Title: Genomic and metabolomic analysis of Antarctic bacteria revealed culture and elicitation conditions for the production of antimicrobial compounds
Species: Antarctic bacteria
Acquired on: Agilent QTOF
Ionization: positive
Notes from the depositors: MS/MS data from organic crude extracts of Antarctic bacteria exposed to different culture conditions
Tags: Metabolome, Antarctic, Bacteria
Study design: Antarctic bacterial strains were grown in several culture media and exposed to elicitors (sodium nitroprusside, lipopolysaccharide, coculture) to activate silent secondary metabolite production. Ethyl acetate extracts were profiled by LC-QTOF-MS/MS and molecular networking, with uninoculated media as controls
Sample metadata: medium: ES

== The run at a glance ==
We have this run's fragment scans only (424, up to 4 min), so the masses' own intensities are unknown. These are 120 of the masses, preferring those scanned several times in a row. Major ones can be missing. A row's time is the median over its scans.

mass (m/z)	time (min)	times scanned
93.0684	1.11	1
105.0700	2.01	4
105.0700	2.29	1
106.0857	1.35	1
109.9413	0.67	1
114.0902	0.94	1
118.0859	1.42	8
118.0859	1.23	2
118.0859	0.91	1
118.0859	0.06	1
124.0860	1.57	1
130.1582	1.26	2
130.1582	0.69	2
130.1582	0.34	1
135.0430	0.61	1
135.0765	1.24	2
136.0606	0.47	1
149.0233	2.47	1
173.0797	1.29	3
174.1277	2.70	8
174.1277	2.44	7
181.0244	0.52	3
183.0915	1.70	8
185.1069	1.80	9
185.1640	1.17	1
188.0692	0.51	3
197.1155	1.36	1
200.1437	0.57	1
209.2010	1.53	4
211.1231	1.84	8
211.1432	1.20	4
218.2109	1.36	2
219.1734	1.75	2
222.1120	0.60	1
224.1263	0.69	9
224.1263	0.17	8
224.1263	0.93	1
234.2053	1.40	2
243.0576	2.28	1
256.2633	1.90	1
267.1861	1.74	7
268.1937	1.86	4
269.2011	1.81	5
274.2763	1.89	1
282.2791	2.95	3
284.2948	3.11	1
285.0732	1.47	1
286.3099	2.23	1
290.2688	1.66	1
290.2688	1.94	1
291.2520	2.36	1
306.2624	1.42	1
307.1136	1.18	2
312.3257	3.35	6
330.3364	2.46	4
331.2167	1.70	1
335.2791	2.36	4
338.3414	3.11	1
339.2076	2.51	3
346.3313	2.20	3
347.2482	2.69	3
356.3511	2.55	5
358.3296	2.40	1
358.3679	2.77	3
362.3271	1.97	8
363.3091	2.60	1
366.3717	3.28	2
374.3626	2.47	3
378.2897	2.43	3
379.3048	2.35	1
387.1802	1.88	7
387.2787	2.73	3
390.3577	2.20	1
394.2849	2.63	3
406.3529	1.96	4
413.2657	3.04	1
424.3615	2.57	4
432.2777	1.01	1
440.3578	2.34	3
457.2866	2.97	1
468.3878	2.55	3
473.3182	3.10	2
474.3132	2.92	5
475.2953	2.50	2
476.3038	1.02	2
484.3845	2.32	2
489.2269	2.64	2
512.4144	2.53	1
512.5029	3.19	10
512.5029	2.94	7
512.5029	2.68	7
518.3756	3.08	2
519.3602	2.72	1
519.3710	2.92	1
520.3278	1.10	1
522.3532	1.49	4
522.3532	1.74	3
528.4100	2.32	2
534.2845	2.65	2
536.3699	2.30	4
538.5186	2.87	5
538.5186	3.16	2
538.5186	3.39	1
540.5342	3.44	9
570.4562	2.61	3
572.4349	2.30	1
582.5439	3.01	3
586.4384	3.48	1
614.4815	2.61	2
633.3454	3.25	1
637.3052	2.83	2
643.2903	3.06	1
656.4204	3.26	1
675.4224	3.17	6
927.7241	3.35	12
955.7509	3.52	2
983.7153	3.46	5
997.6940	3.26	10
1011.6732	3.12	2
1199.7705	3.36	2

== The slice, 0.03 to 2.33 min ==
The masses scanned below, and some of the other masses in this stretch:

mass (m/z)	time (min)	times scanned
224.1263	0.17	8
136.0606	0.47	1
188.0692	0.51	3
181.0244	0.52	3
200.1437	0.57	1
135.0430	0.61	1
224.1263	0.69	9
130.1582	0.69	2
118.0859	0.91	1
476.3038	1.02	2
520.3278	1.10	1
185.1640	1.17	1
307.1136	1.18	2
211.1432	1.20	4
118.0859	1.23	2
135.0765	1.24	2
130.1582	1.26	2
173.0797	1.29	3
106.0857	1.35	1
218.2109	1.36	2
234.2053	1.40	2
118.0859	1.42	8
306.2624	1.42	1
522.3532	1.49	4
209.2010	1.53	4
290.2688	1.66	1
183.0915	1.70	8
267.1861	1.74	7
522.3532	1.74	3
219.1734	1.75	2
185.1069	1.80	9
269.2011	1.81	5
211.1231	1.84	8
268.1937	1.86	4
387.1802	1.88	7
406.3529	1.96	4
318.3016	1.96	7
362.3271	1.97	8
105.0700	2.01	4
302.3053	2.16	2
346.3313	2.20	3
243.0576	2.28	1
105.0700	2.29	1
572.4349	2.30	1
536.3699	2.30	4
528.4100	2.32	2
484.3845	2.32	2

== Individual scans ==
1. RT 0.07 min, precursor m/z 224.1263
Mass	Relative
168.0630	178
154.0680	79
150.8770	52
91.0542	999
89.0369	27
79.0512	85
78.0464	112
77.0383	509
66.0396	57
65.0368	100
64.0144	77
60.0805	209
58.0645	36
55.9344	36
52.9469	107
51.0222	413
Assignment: Ion formula C12H18NO3+; adduct and structure open. This scan alone may not settle the call. Confidence 0.97.
Assigned peaks: 91.0542: C7H7+; 77.0383: C6H5+; 65.0368: C5H5+; 60.0805: C3H10N+; 51.0222: C4H3+

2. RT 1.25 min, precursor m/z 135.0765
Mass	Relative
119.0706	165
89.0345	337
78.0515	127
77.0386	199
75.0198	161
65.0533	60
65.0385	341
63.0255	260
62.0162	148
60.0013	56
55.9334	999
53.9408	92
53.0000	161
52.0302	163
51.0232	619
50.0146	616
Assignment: Neutral losses: C2H6O to 89.0345.

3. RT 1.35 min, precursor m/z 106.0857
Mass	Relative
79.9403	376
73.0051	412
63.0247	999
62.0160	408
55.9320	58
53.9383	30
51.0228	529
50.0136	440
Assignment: Best ion formula, uncertain: C4H12NO2+. Some main peaks are unassigned, so the spectrum may be mixed.

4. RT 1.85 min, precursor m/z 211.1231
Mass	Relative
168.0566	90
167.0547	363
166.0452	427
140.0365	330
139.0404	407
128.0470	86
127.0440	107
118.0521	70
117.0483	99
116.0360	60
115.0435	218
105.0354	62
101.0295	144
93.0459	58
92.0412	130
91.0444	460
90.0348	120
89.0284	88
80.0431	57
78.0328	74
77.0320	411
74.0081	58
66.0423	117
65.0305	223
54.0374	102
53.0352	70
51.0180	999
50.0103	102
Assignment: Ion formula C14H15N2+; adduct and structure open. This scan alone may not settle the call. Some main peaks are unassigned, so the spectrum may be mixed.

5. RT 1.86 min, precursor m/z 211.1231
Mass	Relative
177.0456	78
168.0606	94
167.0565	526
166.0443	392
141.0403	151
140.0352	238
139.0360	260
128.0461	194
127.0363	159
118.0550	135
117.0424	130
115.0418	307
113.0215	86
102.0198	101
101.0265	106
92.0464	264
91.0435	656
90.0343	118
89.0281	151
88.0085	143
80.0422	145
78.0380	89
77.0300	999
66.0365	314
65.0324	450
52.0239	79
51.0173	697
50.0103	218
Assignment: Best ion formula, uncertain: C14H15N2+. This scan alone may not settle the call. Some main peaks are unassigned, so the spectrum may be mixed.

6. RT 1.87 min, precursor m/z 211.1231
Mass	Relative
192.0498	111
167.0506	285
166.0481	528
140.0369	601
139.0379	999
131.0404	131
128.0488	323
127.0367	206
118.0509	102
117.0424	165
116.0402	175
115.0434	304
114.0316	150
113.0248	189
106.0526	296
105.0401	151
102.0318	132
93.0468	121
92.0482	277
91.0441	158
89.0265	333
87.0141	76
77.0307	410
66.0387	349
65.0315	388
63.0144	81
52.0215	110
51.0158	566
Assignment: Best ion formula, uncertain: C14H15N2+. This scan alone may not settle the call. Some main peaks are unassigned, so the spectrum may be mixed.

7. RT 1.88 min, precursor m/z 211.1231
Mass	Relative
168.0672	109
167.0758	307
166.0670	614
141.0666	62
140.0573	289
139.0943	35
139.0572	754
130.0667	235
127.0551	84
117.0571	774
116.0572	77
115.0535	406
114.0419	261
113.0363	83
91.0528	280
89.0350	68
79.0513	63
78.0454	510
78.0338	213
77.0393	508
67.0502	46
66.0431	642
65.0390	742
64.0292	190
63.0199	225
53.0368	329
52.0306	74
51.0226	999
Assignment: Best ion formula, uncertain: C14H15N2+. Confidence 0.56.
Assigned peaks: 127.0551: C10H7+; 115.0535: C9H7+; 91.0528: C7H7+; 78.0338: C5H4N+; 77.0393: C6H5+; 65.0390: C5H5+; 53.0368: C4H5+; 51.0226: C4H3+

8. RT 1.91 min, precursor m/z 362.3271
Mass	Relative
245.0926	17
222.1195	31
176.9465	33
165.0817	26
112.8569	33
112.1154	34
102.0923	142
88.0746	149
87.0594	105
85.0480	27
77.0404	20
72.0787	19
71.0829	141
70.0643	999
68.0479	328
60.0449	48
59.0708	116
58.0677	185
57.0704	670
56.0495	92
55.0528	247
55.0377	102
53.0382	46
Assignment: Ion C20H44NO4+, likely [M+H]+ of C20H43NO4; structure open. Confidence 0.91. Likely class: Organonitrogen compounds.
Assigned peaks: 102.0923: C5H12NO+; 88.0746: C4H10NO+; 70.0643: C4H8N+; 68.0479: C4H6N+; 60.0449: C2H6NO+; 57.0704: C4H9+; 56.0495: C3H6N+; 55.0528: C4H7+; 53.0382: C4H5+
Possible structures for C20H43NO4 [M+H]+ (probability): 22% CCCCCCCCCCCCN(CCOCCO)CCOCCO; 5% CCCCCCCCCCCCOCCOCCN(CCO)CCO (in silico); 73% something else

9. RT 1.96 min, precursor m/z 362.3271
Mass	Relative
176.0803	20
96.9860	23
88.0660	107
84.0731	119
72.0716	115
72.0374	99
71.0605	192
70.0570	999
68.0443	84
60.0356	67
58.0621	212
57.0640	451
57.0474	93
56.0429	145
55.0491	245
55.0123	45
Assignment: Best ion formula, uncertain: C20H44NO4+. This scan alone may not settle the call. Some main peaks are unassigned, so the spectrum may be mixed.

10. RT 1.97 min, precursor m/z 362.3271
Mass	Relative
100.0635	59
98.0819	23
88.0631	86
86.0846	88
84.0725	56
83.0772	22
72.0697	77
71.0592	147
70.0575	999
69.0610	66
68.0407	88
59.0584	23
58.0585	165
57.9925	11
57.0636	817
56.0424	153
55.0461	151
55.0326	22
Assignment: Best ion formula, uncertain: C20H44NO4+. This scan alone may not settle the call. Some main peaks are unassigned, so the spectrum may be mixed.

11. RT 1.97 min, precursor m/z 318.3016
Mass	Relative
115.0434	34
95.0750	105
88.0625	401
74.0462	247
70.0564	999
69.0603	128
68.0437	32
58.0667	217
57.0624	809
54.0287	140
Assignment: Best ion formula, uncertain: C18H40NO3+. This scan alone may not settle the call. Some main peaks are unassigned, so the spectrum may be mixed.

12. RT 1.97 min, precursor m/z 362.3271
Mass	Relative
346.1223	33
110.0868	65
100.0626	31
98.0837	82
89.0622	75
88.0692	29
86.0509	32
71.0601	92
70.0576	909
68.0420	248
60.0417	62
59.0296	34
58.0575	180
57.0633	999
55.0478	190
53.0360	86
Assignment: Best ion formula, uncertain: C20H44NO4+. This scan alone may not settle the call. Some main peaks are unassigned, so the spectrum may be mixed.

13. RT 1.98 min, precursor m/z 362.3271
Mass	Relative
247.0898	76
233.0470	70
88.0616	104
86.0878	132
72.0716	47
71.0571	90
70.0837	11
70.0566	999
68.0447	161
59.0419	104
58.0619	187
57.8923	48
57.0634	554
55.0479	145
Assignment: Best ion formula, uncertain: C20H44NO4+. This scan alone may not settle the call. Some main peaks are unassigned, so the spectrum may be mixed.

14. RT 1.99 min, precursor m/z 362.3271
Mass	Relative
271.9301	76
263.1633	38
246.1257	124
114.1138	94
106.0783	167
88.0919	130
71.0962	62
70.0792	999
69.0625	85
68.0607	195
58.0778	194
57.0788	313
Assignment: Best ion formula, uncertain: C20H44NO4+. This scan alone may not settle the call.

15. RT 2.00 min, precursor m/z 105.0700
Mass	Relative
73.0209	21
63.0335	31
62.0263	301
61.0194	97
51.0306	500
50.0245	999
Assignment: Best ion formula, uncertain: C8H9+. Some main peaks are unassigned, so the spectrum may be mixed.

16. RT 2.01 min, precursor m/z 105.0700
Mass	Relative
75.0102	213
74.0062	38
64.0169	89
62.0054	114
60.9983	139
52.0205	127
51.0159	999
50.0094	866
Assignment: Ion formula C8H9+; adduct and structure open. Some main peaks are unassigned, so the spectrum may be mixed.

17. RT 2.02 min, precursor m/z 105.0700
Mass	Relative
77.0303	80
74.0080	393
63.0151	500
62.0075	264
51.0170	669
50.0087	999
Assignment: Ion formula C8H9+; adduct and structure open. Some main peaks are unassigned, so the spectrum may be mixed.

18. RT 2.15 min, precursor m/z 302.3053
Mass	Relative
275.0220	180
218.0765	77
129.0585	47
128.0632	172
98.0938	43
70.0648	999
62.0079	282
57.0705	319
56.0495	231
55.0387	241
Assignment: Ion C18H40NO2+, likely [M+H]+ of C18H39NO2; structure open. Confidence 0.90. Likely class: Organonitrogen compounds.
Assigned peaks: 70.0648: C4H8N+; 57.0705: C4H9+; 56.0495: C3H6N+

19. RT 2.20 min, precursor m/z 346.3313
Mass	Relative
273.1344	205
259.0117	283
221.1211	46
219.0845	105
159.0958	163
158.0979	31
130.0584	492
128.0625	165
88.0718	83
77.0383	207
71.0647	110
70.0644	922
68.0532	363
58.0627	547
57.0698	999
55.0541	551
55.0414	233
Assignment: Tentatively 2-[2-(2-hydroxyethoxy)ethyl-tetradecylamino]ethanol, CCCCCCCCCCCCCCN(CCO)CCOCCO or a related isomer (C20H43NO3, [M+H]+). This scan alone may not settle the call. Confidence 0.50.
Assigned peaks: 77.0383: C6H5+; 70.0644: C4H8N+; 57.0698: C4H9+; 55.0541: C4H7+

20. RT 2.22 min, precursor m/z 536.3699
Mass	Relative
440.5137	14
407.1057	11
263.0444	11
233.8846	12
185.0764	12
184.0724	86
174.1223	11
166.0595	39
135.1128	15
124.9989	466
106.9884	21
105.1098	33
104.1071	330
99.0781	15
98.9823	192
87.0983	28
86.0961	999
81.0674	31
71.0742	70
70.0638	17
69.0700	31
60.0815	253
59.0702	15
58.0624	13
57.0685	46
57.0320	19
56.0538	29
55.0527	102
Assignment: Ion C27H55NO7P+, likely [M+H]+ of C27H54NO7P; structure open. Confidence 0.94. Likely class: Glycerophospholipids.
Assigned peaks: 184.0724: C5H15NO4P+; 124.9989: C2H6O4P+; 104.1071: C5H14NO+; 98.9823: H4O4P+; 86.0961: C5H12N+; 60.0815: C3H10N+; 57.0685: C4H9+; 55.0527: C4H7+
Possible structures for C27H54NO7P [M+H]+ (probability): 13% CCCCCCC1CC1CCCCCCCCCC(=O)OCC(O)COP(=O)([O-])OCC[N+](C)(C)C; 87% something else

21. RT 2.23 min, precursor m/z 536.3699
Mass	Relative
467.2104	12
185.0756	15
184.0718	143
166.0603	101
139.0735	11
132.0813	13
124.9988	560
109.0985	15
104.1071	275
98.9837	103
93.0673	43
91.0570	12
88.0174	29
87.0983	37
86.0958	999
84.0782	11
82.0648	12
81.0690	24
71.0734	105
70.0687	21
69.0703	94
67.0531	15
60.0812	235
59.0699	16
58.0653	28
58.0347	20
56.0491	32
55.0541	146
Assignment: Lipid LPC 19:1 (C27H54NO7P, [M+H]+); chains and positions are not fixed. Confidence 0.96.
Assigned peaks: 184.0718: C5H15NO4P+; 124.9988: C2H6O4P+; 104.1071: C5H14NO+; 98.9837: H4O4P+; 86.0958: C5H12N+; 69.0703: C5H9+; 60.0812: C3H10N+; 55.0541: C4H7+

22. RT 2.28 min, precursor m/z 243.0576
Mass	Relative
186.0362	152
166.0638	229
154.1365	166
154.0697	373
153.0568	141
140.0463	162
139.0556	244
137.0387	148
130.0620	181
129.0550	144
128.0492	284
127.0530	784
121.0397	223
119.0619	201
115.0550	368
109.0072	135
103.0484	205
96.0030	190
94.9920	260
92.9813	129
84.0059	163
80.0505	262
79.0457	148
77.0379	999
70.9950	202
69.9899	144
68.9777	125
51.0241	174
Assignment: Low-mass fragments fit 128.0492 C9H6N+, 103.0484 C3H7N2O2+, 80.0505 C5H6N+, 51.0241 C4H3+.

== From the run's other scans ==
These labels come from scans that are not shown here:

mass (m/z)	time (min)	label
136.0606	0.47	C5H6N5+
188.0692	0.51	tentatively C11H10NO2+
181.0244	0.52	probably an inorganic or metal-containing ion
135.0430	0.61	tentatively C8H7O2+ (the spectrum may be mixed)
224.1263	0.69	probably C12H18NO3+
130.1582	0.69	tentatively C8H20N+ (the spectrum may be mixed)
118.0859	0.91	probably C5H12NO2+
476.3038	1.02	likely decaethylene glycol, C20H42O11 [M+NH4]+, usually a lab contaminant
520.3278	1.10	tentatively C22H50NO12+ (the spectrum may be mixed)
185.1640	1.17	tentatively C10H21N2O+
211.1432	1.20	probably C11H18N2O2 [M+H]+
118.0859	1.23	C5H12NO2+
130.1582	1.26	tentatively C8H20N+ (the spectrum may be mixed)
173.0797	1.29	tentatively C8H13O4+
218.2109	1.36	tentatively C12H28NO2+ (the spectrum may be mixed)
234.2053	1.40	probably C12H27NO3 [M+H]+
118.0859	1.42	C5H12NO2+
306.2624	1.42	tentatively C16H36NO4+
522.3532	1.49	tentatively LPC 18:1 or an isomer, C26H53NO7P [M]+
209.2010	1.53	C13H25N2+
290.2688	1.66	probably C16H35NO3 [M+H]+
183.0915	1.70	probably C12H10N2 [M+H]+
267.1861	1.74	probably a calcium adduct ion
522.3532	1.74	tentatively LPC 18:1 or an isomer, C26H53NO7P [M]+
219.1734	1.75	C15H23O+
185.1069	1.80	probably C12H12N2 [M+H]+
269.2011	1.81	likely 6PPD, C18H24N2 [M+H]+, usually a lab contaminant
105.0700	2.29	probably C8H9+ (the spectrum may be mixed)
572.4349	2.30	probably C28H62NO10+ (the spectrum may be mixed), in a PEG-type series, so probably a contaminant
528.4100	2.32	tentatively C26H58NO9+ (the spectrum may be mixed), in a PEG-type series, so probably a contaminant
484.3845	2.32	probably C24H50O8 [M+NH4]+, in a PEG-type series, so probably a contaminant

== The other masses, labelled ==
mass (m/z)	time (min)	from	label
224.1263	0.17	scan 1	probably C12H18NO3+
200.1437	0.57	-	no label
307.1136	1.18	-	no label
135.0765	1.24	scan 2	no label
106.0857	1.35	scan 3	tentatively C4H12NO2+ (the spectrum may be mixed)
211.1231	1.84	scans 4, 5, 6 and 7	probably C14H15N2+ (the spectrum may be mixed)
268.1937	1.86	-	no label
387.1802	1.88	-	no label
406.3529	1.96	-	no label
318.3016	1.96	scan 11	tentatively C18H40NO3+ (the spectrum may be mixed)
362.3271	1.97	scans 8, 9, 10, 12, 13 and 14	probably C20H43NO4 [M+H]+
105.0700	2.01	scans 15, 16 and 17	tentatively C8H9+ (the spectrum may be mixed)
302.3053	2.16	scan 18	probably C18H39NO2 [M+H]+
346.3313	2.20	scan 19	tentatively 2-[2-(2-hydroxyethoxy)ethyl-tetradecylamino]ethanol or an isomer, C20H43NO3 [M+H]+, usually a lab contaminant
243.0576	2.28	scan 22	no label
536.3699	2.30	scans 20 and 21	LPC 19:1, C27H54NO7P [M+H]+